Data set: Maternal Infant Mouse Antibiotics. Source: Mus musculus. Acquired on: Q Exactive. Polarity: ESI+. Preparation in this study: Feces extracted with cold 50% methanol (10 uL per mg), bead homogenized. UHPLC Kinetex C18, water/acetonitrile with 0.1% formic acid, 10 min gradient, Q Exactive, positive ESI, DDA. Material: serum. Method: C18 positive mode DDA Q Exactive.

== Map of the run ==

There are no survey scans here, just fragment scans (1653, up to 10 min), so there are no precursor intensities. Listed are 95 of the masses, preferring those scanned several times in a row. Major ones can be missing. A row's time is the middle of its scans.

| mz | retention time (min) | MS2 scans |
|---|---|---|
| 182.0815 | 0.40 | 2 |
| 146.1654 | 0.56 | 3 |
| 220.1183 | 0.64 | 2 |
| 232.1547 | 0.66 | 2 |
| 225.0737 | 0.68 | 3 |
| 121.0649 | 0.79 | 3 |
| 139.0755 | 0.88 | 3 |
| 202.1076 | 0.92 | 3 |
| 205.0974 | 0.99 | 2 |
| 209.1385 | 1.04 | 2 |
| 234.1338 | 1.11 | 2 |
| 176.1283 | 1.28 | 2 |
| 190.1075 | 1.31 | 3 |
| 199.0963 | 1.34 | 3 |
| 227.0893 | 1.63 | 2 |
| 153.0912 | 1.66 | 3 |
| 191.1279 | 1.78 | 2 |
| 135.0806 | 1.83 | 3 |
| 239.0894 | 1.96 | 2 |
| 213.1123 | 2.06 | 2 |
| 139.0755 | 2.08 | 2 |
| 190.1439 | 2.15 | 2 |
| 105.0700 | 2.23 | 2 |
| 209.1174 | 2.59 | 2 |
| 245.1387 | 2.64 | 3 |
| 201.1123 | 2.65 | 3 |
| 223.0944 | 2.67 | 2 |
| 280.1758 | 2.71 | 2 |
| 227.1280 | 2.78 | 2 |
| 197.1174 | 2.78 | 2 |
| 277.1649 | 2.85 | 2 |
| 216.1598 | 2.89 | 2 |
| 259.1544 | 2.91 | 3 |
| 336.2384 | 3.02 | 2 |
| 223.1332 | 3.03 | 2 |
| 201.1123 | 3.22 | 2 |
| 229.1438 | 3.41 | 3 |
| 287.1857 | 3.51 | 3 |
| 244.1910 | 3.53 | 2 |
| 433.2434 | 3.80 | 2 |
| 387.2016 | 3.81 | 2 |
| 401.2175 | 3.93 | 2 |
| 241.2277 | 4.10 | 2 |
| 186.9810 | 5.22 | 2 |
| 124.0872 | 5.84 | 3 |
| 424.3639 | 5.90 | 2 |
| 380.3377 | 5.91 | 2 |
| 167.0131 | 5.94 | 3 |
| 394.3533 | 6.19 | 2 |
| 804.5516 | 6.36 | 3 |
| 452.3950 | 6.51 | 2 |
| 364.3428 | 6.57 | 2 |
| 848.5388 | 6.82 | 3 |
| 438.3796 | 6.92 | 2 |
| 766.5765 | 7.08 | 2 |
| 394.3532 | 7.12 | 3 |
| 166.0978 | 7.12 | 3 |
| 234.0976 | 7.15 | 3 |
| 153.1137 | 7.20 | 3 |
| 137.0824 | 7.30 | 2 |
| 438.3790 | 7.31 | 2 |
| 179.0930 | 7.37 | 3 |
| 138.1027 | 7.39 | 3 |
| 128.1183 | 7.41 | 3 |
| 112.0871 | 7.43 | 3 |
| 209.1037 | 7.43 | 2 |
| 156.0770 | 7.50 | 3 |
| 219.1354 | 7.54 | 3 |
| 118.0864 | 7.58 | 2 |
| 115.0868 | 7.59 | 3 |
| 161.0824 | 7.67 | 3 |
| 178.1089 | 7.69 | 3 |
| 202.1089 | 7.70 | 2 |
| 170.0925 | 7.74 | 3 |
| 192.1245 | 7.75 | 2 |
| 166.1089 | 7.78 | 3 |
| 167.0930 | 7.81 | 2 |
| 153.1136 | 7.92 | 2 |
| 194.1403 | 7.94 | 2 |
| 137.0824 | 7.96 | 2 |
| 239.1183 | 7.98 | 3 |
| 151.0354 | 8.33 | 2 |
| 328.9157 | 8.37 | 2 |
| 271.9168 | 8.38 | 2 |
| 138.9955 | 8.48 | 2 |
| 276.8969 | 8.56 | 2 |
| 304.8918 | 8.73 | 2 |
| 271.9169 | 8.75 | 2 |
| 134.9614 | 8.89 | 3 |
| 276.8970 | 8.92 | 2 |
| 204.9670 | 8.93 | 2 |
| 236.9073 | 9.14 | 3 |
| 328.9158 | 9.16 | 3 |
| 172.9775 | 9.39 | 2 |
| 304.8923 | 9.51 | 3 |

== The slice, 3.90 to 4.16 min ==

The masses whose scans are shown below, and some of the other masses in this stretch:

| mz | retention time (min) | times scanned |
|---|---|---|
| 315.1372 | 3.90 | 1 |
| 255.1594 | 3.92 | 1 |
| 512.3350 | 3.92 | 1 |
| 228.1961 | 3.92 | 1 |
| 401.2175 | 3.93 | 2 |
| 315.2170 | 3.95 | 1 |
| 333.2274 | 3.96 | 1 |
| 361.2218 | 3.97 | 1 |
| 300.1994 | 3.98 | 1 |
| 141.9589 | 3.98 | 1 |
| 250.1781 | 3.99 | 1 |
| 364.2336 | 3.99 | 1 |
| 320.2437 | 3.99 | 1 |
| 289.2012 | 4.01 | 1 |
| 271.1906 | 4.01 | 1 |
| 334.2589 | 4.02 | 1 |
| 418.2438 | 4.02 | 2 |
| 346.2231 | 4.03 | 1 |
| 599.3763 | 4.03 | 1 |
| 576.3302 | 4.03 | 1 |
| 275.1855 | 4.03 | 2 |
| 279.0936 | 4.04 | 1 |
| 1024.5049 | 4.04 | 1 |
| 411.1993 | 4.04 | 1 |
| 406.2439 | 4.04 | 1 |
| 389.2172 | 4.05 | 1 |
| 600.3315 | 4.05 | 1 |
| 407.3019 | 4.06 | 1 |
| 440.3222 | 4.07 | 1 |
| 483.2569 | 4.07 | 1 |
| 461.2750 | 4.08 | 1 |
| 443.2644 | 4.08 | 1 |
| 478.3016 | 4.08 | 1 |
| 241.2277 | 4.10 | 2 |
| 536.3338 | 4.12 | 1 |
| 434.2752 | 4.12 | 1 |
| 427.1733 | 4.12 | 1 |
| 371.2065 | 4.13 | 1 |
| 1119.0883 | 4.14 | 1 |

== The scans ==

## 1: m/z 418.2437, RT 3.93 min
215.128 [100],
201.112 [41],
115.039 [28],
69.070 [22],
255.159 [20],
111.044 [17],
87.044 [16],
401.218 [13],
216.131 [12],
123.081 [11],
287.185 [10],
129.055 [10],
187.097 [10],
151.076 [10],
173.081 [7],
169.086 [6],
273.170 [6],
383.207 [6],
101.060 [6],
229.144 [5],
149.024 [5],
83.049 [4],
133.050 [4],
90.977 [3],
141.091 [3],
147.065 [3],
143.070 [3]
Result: [M+NH4]+ of C20H32O8; probably (AA-BD)2 cylic, O=C1CCCCC(=O)OCCCCOC(=O)CCCCC(=O)OCCCCO1 or a near isomer.
Assigned peaks:
  69.070 = C5H9+
  83.049 = C5H7O+
  87.044 = C4H7O2+
  101.060 = C5H9O2+
  111.044 = C6H7O2+
  115.039 = C5H7O3+
  123.081 = C8H11O+
  129.055 = C6H9O3+
  149.024 = C8H5O3+
  151.076 = C9H11O2+
  169.086 = C9H13O3+
  173.081 = C8H13O4+
  187.097 = C9H15O4+
  201.112 = C10H17O4+
  215.128 = C11H19O4+
  229.144 = C12H21O4+
  255.159 = C14H23O4+
  273.170 = C14H25O5+
  287.185 = C15H27O5+
  383.207 = C20H31O7+ (H2O + NH3 lost)
  401.218 = C20H33O8+ (NH3 lost)
Possible structures for C20H32O8 [M+NH4]+ (probability):
  (AA-BD)2 cylic, O=C1CCCCC(=O)OCCCCOC(=O)CCCCC(=O)OCCCCO1: 0.20
  not listed: 0.80

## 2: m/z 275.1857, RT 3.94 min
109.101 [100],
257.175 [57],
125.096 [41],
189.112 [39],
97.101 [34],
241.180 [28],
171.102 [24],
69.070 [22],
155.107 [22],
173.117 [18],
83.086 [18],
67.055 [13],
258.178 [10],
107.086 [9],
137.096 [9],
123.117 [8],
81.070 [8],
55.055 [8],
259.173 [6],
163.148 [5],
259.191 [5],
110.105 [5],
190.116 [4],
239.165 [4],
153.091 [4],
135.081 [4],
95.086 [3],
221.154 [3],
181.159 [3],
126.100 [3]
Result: Ion C14H27O5+, likely [M+H]+ of C14H26O5; structure open.
Assigned peaks:
  55.055 = C4H7+
  67.055 = C5H7+
  69.070 = C5H9+
  81.070 = C6H9+
  83.086 = C6H11+
  97.101 = C7H13+
  107.086 = C8H11+
  109.101 = C8H13+
  123.117 = C9H15+
  125.096 = C8H13O+
  137.096 = C9H13O+
  155.107 = C9H15O2+
  163.148 = C12H19+
  171.102 = C9H15O3+
  173.117 = C9H17O3+
  189.112 = C9H17O4+ (C5H10O lost)
  239.165 = C14H23O3+ (2 H2O lost)
  257.175 = C14H25O4+ (H2O lost)
Possible structures for C14H26O5 [M+H]+ (probability):
  neopentyl glycol azelate, CC(C)(CO)COC(=O)CCCCCCCC(=O)O: 0.32
  not listed: 0.68

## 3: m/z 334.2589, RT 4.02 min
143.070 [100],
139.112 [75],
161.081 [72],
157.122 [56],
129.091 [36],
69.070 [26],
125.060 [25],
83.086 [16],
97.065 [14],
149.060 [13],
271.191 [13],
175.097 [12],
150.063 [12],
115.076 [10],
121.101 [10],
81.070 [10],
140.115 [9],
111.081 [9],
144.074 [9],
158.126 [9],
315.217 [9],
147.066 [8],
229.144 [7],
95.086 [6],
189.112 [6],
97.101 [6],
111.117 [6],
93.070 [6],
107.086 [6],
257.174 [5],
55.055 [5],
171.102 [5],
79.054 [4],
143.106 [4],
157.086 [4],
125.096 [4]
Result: Best ion formula, uncertain: C17H36NO5+.
Assigned peaks:
  55.055 = C4H7+
  69.070 = C5H9+
  79.054 = C6H7+
  81.070 = C6H9+
  83.086 = C6H11+
  93.070 = C7H9+
  95.086 = C7H11+
  97.065 = C6H9O+
  97.101 = C7H13+
  107.086 = C8H11+
  111.081 = C7H11O+
  111.117 = C8H15+
  115.076 = C6H11O2+
  121.101 = C9H13+
  125.060 = C7H9O2+
  129.091 = C7H13O2+
  139.112 = C9H15O+
  143.070 = C7H11O3+
  143.106 = C8H15O2+
  147.066 = C6H11O4+
  149.060 = C9H9O2+
  157.086 = C8H13O3+
  157.122 = C9H17O2+
  161.081 = C7H13O4+
  171.102 = C9H15O3+
  175.097 = C8H15O4+
  189.112 = C9H17O4+
  257.174 = C14H25O4+
  271.191 = C15H27O4+
Possible structures for C17H32O5 [M+NH4]+ (probability):
  7-(10-hydroxydecoxy)-7-oxoheptanoic acid, O=C(O)CCCCCC(=O)OCCCCCCCCCCO: 0.21
  methyl 2-methoxycarbonyloxytetradecanoate, CCCCCCCCCCCCC(OC(=O)OC)C(=O)OC: 0.03
  not listed: 0.76

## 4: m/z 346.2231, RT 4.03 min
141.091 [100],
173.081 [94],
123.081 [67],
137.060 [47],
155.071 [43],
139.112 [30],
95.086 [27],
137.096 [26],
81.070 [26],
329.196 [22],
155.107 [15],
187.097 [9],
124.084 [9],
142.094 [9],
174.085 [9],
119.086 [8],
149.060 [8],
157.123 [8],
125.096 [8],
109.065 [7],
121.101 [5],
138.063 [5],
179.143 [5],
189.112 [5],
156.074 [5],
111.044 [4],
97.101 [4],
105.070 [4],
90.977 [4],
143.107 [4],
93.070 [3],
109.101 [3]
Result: The ion is C17H32NO6+.
Assigned peaks:
  81.070 = C6H9+
  95.086 = C7H11+
  109.065 = C7H9O+
  111.044 = C6H7O2+
  119.086 = C9H11+
  121.101 = C9H13+
  123.081 = C8H11O+
  125.096 = C8H13O+
  137.060 = C8H9O2+
  137.096 = C9H13O+
  139.112 = C9H15O+
  141.091 = C8H13O2+
  149.060 = C9H9O2+
  155.071 = C8H11O3+
  155.107 = C9H15O2+
  157.123 = C9H17O2+
  173.081 = C8H13O4+
  179.143 = C12H19O+
  187.097 = C9H15O4+
  189.112 = C9H17O4+
  329.196 = C17H29O6+ (NH3 lost)

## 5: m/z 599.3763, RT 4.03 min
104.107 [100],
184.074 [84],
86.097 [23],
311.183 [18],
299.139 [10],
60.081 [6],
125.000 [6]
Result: Low-mass fragments fit 104.107 C5H14NO+, 86.097 C5H12N+, 60.081 C3H10N+. Commonly read as 104.107 (choline), though other structures fit. Formula: undetermined. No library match.

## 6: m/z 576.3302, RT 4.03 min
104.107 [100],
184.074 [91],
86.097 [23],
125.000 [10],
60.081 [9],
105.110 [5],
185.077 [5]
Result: Ion C28H51NO9P+, likely [M+H]+ of C28H50NO9P; structure open.
Assigned peaks:
  60.081 = C3H10N+
  86.097 = C5H12N+
  104.107 = C5H14NO+
  125.000 = C2H6O4P+
  184.074 = C5H15NO4P+

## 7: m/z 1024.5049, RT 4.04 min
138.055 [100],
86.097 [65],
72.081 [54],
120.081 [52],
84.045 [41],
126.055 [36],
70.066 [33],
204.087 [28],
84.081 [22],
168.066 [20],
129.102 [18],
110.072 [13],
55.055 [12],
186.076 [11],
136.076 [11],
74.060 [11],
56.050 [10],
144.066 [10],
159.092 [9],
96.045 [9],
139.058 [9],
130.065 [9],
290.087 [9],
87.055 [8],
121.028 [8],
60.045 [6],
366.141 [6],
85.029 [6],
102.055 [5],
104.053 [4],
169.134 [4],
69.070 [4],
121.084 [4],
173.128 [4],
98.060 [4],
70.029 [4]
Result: Low-mass fragments fit 168.066 C8H10NO3+, 159.092 C10H11N2+, 144.066 C6H10NO3+, 138.055 C7H8NO2+, 136.076 C8H10NO+, 130.065 C9H8N+, 129.102 C6H13N2O+, 126.055 C6H8NO2+, 120.081 C8H10N+, 110.072 C5H8N3+, 102.055 C4H8NO2+, 96.045 C5H6NO+, 87.055 C3H7N2O+, 86.097 C5H12N+, 85.029 C4H5O2+, 84.081 C5H10N+, 84.045 C4H6NO+, 74.060 C3H8NO+, 72.081 C4H10N+, 70.066 C4H8N+, 60.045 C2H6NO+, 56.050 C3H6N+, 55.055 C4H7+. Commonly read as 120.081 (phenylalanine immonium), 86.097 (leucine or isoleucine immonium), 84.081 (lysine or pipecolate immonium), though other structures fit. Formula: undetermined. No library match.

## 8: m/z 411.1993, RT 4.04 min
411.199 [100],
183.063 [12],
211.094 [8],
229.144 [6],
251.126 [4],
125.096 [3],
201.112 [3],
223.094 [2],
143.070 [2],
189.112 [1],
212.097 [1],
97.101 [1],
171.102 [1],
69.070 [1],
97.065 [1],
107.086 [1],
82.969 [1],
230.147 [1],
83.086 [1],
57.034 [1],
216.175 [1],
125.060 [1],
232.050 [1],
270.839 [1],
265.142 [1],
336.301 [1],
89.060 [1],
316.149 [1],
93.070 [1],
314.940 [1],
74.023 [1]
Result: Ion C19H32NaO8+, likely [M+Na]+ of C19H32O8; structure open.
Assigned peaks:
  57.034 = C3H5O+
  69.070 = C5H9+
  83.086 = C6H11+
  89.060 = C4H9O2+
  93.070 = C7H9+
  97.065 = C6H9O+
  97.101 = C7H13+
  107.086 = C8H11+
  125.060 = C7H9O2+
  125.096 = C8H13O+
  143.070 = C7H11O3+
  171.102 = C9H15O3+
  183.063 = C7H12NaO4+
  189.112 = C9H17O4+
  201.112 = C10H17O4+
  211.094 = C9H16NaO4+
  223.094 = C10H16NaO4+
  229.144 = C12H21O4+
  251.126 = C12H20NaO4+
  265.142 = C13H22NaO4+
  411.199 = precursor

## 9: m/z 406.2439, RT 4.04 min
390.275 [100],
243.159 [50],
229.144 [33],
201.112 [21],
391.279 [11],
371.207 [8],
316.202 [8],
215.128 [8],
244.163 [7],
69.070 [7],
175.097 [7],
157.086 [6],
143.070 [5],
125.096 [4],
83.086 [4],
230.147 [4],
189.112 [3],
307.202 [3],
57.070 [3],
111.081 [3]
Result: Comes out with scan 8, and the two masses fit one molecule, C19H32O8, as [M+Na]+ there and [M+NH4]+ here. That would make the ion C19H36NO8+.

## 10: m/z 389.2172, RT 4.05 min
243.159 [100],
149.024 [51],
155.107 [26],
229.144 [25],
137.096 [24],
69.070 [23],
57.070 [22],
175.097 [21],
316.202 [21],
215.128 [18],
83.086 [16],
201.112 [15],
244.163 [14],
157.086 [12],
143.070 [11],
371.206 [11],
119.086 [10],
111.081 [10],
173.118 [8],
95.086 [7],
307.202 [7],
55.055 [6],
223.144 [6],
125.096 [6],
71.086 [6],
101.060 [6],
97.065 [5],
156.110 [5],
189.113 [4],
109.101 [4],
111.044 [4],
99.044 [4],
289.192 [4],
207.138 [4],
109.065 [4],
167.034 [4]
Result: Elutes with scan 8, and the two masses fit one molecule, C19H32O8, as [M+Na]+ there and [M+H]+ here. The ion is then C19H33O8+.
Assigned peaks:
  55.055 = C4H7+
  57.070 = C4H9+
  69.070 = C5H9+
  71.086 = C5H11+
  83.086 = C6H11+
  95.086 = C7H11+
  97.065 = C6H9O+
  99.044 = C5H7O2+
  101.060 = C5H9O2+
  109.101 = C8H13+
  111.044 = C6H7O2+
  111.081 = C7H11O+
  119.086 = C9H11+
  125.096 = C8H13O+
  137.096 = C9H13O+
  143.070 = C7H11O3+
  149.024 = C8H5O3+
  155.107 = C9H15O2+
  157.086 = C8H13O3+
  173.118 = C9H17O3+
  175.097 = C8H15O4+
  189.113 = C9H17O4+
  201.112 = C10H17O4+
  215.128 = C11H19O4+
  229.144 = C12H21O4+
  243.159 = C13H23O4+
  371.206 = C19H31O7+ (H2O lost)

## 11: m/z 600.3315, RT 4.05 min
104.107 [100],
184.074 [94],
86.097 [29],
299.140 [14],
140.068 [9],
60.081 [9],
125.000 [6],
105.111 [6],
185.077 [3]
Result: Ion C30H51NO9P+, likely [M+H]+ of C30H50NO9P; structure open. Likely class: Glycerophospholipids.
Assigned peaks:
  60.081 = C3H10N+
  86.097 = C5H12N+
  104.107 = C5H14NO+
  125.000 = C2H6O4P+
  184.074 = C5H15NO4P+

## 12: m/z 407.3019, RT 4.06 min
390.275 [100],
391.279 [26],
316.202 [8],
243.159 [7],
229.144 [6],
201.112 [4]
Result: Ion C22H39N4O3+, likely [M+NH4]+ of C22H35N3O3; structure open.
Assigned peaks:
  390.275 = C22H36N3O3+ (NH3 lost)

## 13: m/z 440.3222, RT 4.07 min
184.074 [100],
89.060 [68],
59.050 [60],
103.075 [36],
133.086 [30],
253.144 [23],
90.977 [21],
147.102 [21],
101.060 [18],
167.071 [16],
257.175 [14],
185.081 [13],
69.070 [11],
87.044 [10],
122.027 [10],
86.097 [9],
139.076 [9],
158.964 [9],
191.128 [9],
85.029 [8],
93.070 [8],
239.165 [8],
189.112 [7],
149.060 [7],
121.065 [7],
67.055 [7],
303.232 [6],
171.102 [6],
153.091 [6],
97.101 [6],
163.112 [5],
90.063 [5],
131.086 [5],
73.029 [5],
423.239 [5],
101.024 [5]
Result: Low-mass fragments fit 171.102 C9H15O3+, 167.071 C9H11O3+, 163.112 C11H15O+, 153.091 C9H13O2+, 147.102 C7H15O3+, 139.076 C8H11O2+, 133.086 C6H13O3+, 121.065 C8H9O+, 103.075 C5H11O2+, 101.060 C5H9O2+, 97.101 C7H13+, 93.070 C7H9+, 89.060 C4H9O2+, 87.044 C4H7O2+, 86.097 C5H12N+, 85.029 C4H5O2+, 69.070 C5H9+, 67.055 C5H7+, 59.050 C3H7O+. Commonly read as 133.086 (polyethylene glycol unit), 89.060 (polyethylene glycol unit), though other structures fit. Formula: undetermined. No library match.

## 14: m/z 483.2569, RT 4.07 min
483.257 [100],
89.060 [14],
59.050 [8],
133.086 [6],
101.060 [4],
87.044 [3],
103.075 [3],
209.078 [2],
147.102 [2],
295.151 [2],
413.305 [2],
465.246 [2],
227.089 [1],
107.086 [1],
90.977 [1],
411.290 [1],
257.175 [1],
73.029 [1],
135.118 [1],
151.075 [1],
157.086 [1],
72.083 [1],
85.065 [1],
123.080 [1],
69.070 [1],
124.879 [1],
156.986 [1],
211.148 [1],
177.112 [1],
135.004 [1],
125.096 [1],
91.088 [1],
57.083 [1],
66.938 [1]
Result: Ion C23H40NaO9+, likely [M+Na]+ of C23H40O9; structure open. This ion alone may not settle the call.
Assigned peaks:
  59.050 = C3H7O+
  69.070 = C5H9+
  73.029 = C3H5O2+
  85.065 = C5H9O+
  87.044 = C4H7O2+
  89.060 = C4H9O2+
  101.060 = C5H9O2+
  103.075 = C5H11O2+
  107.086 = C8H11+
  123.080 = C8H11O+
  125.096 = C8H13O+
  133.086 = C6H13O3+
  135.118 = C10H15+
  147.102 = C7H15O3+
  151.075 = C9H11O2+
  157.086 = C8H13O3+
  177.112 = C8H17O4+
  209.078 = C9H14NaO4+
  211.148 = C16H19+
  227.089 = C9H16NaO5+
  257.175 = C14H25O4+
  295.151 = C14H24NaO5+
  465.246 = C23H38NaO8+ (H2O lost)
  483.257 = precursor

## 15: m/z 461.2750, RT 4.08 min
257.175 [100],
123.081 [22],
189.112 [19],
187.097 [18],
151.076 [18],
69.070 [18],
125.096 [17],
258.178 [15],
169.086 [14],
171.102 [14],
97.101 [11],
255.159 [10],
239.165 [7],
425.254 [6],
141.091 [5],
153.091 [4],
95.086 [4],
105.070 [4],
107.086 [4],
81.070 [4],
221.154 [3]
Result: Comes out with scan 14, and the two masses fit one molecule, C23H40O9, as [M+Na]+ there and [M+H]+ here. So this ion is probably C23H41O9+.
Assigned peaks:
  69.070 = C5H9+
  95.086 = C7H11+
  97.101 = C7H13+
  123.081 = C8H11O+
  125.096 = C8H13O+
  141.091 = C8H13O2+
  151.076 = C9H11O2+
  153.091 = C9H13O2+
  169.086 = C9H13O3+
  171.102 = C9H15O3+
  187.097 = C9H15O4+
  189.112 = C9H17O4+
  239.165 = C14H23O3+
  255.159 = C14H23O4+
  257.175 = C14H25O4+
  425.254 = C23H37O7+ (2 H2O lost)

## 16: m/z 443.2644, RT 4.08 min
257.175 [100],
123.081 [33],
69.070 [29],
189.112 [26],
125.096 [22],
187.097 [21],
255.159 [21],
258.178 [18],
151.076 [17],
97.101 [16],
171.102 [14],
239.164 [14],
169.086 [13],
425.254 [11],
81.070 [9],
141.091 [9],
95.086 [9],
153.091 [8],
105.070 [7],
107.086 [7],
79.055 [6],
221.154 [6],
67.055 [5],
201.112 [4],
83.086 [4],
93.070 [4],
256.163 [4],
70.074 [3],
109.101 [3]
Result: The ion is C23H39O8+.
Assigned peaks:
  67.055 = C5H7+
  69.070 = C5H9+
  79.055 = C6H7+
  81.070 = C6H9+
  95.086 = C7H11+
  97.101 = C7H13+
  105.070 = C8H9+
  107.086 = C8H11+
  123.081 = C8H11O+
  125.096 = C8H13O+
  141.091 = C8H13O2+
  151.076 = C9H11O2+
  153.091 = C9H13O2+
  169.086 = C9H13O3+
  171.102 = C9H15O3+
  187.097 = C9H15O4+
  189.112 = C9H17O4+
  201.112 = C10H17O4+
  221.154 = C14H21O2+
  239.164 = C14H23O3+
  255.159 = C14H23O4+
  257.175 = C14H25O4+
  425.254 = C23H37O7+ (H2O lost)

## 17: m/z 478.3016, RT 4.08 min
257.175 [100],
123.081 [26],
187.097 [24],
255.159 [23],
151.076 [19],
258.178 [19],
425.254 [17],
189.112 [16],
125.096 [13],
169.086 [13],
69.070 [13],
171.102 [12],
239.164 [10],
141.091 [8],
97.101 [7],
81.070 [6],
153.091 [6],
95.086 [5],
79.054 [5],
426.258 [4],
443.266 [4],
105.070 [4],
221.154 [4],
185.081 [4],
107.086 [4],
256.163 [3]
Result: Appears at about the same time as scan 14, and the two masses fit one molecule, C23H40O9, as [M+Na]+ there and [M+NH4]+ here. So this ion is probably C23H44NO9+.
Assigned peaks:
  69.070 = C5H9+
  79.054 = C6H7+
  81.070 = C6H9+
  95.086 = C7H11+
  97.101 = C7H13+
  123.081 = C8H11O+
  125.096 = C8H13O+
  141.091 = C8H13O2+
  151.076 = C9H11O2+
  153.091 = C9H13O2+
  169.086 = C9H13O3+
  171.102 = C9H15O3+
  187.097 = C9H15O4+
  189.112 = C9H17O4+
  239.164 = C14H23O3+
  255.159 = C14H23O4+
  257.175 = C14H25O4+
  425.254 = C23H37O7+ (2 H2O + NH3 lost)

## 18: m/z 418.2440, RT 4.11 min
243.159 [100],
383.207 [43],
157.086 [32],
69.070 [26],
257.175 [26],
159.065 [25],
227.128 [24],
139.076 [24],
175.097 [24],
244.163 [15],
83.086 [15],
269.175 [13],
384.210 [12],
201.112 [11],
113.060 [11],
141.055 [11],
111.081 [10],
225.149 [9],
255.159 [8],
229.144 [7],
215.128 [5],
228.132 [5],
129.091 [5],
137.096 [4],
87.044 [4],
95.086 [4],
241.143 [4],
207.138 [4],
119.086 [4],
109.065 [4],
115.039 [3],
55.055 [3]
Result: Ion C20H36NO8+, likely [M+NH4]+ of C20H32O8; structure open.
Assigned peaks:
  69.070 = C5H9+
  83.086 = C6H11+
  111.081 = C7H11O+
  113.060 = C6H9O2+
  129.091 = C7H13O2+
  137.096 = C9H13O+
  139.076 = C8H11O2+
  141.055 = C7H9O3+
  157.086 = C8H13O3+
  159.065 = C7H11O4+
  175.097 = C8H15O4+
  201.112 = C10H17O4+
  215.128 = C11H19O4+
  225.149 = C13H21O3+
  227.128 = C12H19O4+
  229.144 = C12H21O4+
  243.159 = C13H23O4+
  255.159 = C14H23O4+
  257.175 = C14H25O4+
  269.175 = C15H25O4+
  383.207 = C20H31O7+ (H2O + NH3 lost)

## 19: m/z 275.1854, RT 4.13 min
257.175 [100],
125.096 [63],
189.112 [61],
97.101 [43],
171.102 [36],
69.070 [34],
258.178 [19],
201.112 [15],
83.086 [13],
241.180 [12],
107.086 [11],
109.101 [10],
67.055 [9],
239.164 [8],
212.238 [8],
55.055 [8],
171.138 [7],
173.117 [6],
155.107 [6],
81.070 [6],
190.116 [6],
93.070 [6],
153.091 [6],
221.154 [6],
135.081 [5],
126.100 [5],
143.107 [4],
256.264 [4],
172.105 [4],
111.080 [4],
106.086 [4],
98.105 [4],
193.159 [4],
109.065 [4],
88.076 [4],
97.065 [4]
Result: Ion C14H27O5+, likely [M+H]+ of C14H26O5; structure open.
Assigned peaks:
  55.055 = C4H7+
  67.055 = C5H7+
  69.070 = C5H9+
  81.070 = C6H9+
  83.086 = C6H11+
  93.070 = C7H9+
  97.101 = C7H13+
  107.086 = C8H11+
  109.101 = C8H13+
  111.080 = C7H11O+
  125.096 = C8H13O+
  135.081 = C9H11O+
  143.107 = C8H15O2+
  155.107 = C9H15O2+
  171.102 = C9H15O3+
  171.138 = C10H19O2+
  173.117 = C9H17O3+
  189.112 = C9H17O4+ (C5H10O lost)
  201.112 = C10H17O4+ (C4H10O lost)
  221.154 = C14H21O2+ (3 H2O lost)
  239.164 = C14H23O3+ (2 H2O lost)
  257.175 = C14H25O4+ (H2O lost)

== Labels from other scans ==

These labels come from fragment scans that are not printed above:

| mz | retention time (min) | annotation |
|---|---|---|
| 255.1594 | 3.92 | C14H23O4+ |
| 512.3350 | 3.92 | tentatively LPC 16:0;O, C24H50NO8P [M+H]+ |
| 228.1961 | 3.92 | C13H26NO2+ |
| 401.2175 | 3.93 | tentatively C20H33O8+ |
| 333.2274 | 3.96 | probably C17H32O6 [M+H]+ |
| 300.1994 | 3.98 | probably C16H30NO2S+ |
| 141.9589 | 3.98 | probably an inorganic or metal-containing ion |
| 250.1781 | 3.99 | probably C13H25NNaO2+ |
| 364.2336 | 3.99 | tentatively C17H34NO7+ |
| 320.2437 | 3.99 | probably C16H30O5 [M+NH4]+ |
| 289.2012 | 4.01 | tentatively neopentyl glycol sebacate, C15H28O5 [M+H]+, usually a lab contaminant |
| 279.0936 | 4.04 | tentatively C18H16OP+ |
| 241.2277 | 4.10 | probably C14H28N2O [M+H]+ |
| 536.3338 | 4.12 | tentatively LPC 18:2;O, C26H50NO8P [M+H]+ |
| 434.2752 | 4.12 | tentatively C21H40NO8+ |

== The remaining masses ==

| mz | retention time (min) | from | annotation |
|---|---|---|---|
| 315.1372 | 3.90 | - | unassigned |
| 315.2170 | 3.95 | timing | probably [M+H-H2O]+ of the molecule that gives 333.2274 (C17H32O6) |
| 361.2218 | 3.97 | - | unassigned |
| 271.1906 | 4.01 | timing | probably [M+H-H2O]+ of the molecule that gives 289.2012 (tentatively neopentyl glycol sebacate), usually a lab contaminant |
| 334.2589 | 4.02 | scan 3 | tentatively C17H36NO5+ |
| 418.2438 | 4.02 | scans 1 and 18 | likely (AA-BD)2 cylic or an isomer, C20H32O8 [M+NH4]+, usually a lab contaminant |
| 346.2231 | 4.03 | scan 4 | C17H32NO6+ |
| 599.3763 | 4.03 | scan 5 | unassigned |
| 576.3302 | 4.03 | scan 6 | probably C28H50NO9P [M+H]+ |
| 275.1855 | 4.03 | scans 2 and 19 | probably C14H26O5 [M+H]+ |
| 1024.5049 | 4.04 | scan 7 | unassigned |
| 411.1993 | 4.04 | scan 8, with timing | probably [M+Na]+ of the molecule that gives 389.2172 (C19H32O8) |
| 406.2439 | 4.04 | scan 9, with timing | probably [M+NH4]+ of the molecule that gives 389.2172 (C19H32O8) |
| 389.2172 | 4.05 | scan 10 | probably C19H32O8 [M+H]+ |
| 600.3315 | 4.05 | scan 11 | probably C30H50NO9P [M+H]+ |
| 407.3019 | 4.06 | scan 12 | probably C22H35N3O3 [M+NH4]+ |
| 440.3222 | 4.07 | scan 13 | unassigned |
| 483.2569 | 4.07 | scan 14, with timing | probably [M+Na]+ of the molecule that gives 461.2750 (C23H40O9) |
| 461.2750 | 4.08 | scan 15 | probably C23H40O9 [M+H]+ |
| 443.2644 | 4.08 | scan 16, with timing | probably [M+H-H2O]+ of the molecule that gives 461.2750 (C23H40O9) |
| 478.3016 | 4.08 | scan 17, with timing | probably [M+NH4]+ of the molecule that gives 461.2750 (C23H40O9) |
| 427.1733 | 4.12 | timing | probably [M+K]+ of the molecule that gives 389.2172 (C19H32O8) |
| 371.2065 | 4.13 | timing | probably [M+H-H2O]+ of the molecule that gives 389.2172 (C19H32O8) |
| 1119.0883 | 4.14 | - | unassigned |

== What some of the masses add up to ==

- At 3.96 min, 2 masses probably come from one molecule, C17H32O6: 333.2274 [M+H]+ and 315.2170 [M+H-H2O]+.
- At 4.01 min, 2 masses probably come from one molecule, tentatively neopentyl glycol sebacate (C15H28O5), usually a lab contaminant: 289.2012 [M+H]+ and 271.1906 [M+H-H2O]+.
- At 4.05 min, 5 masses probably come from one molecule, C19H32O8: 389.2172 [M+H]+, 411.1993 [M+Na]+, 406.2439 [M+NH4]+, 427.1733 [M+K]+ and 371.2065 [M+H-H2O]+.
- At 4.08 min, 4 masses probably come from one molecule, C23H40O9: 461.2750 [M+H]+, 483.2569 [M+Na]+, 478.3016 [M+NH4]+ and 443.2644 [M+H-H2O]+.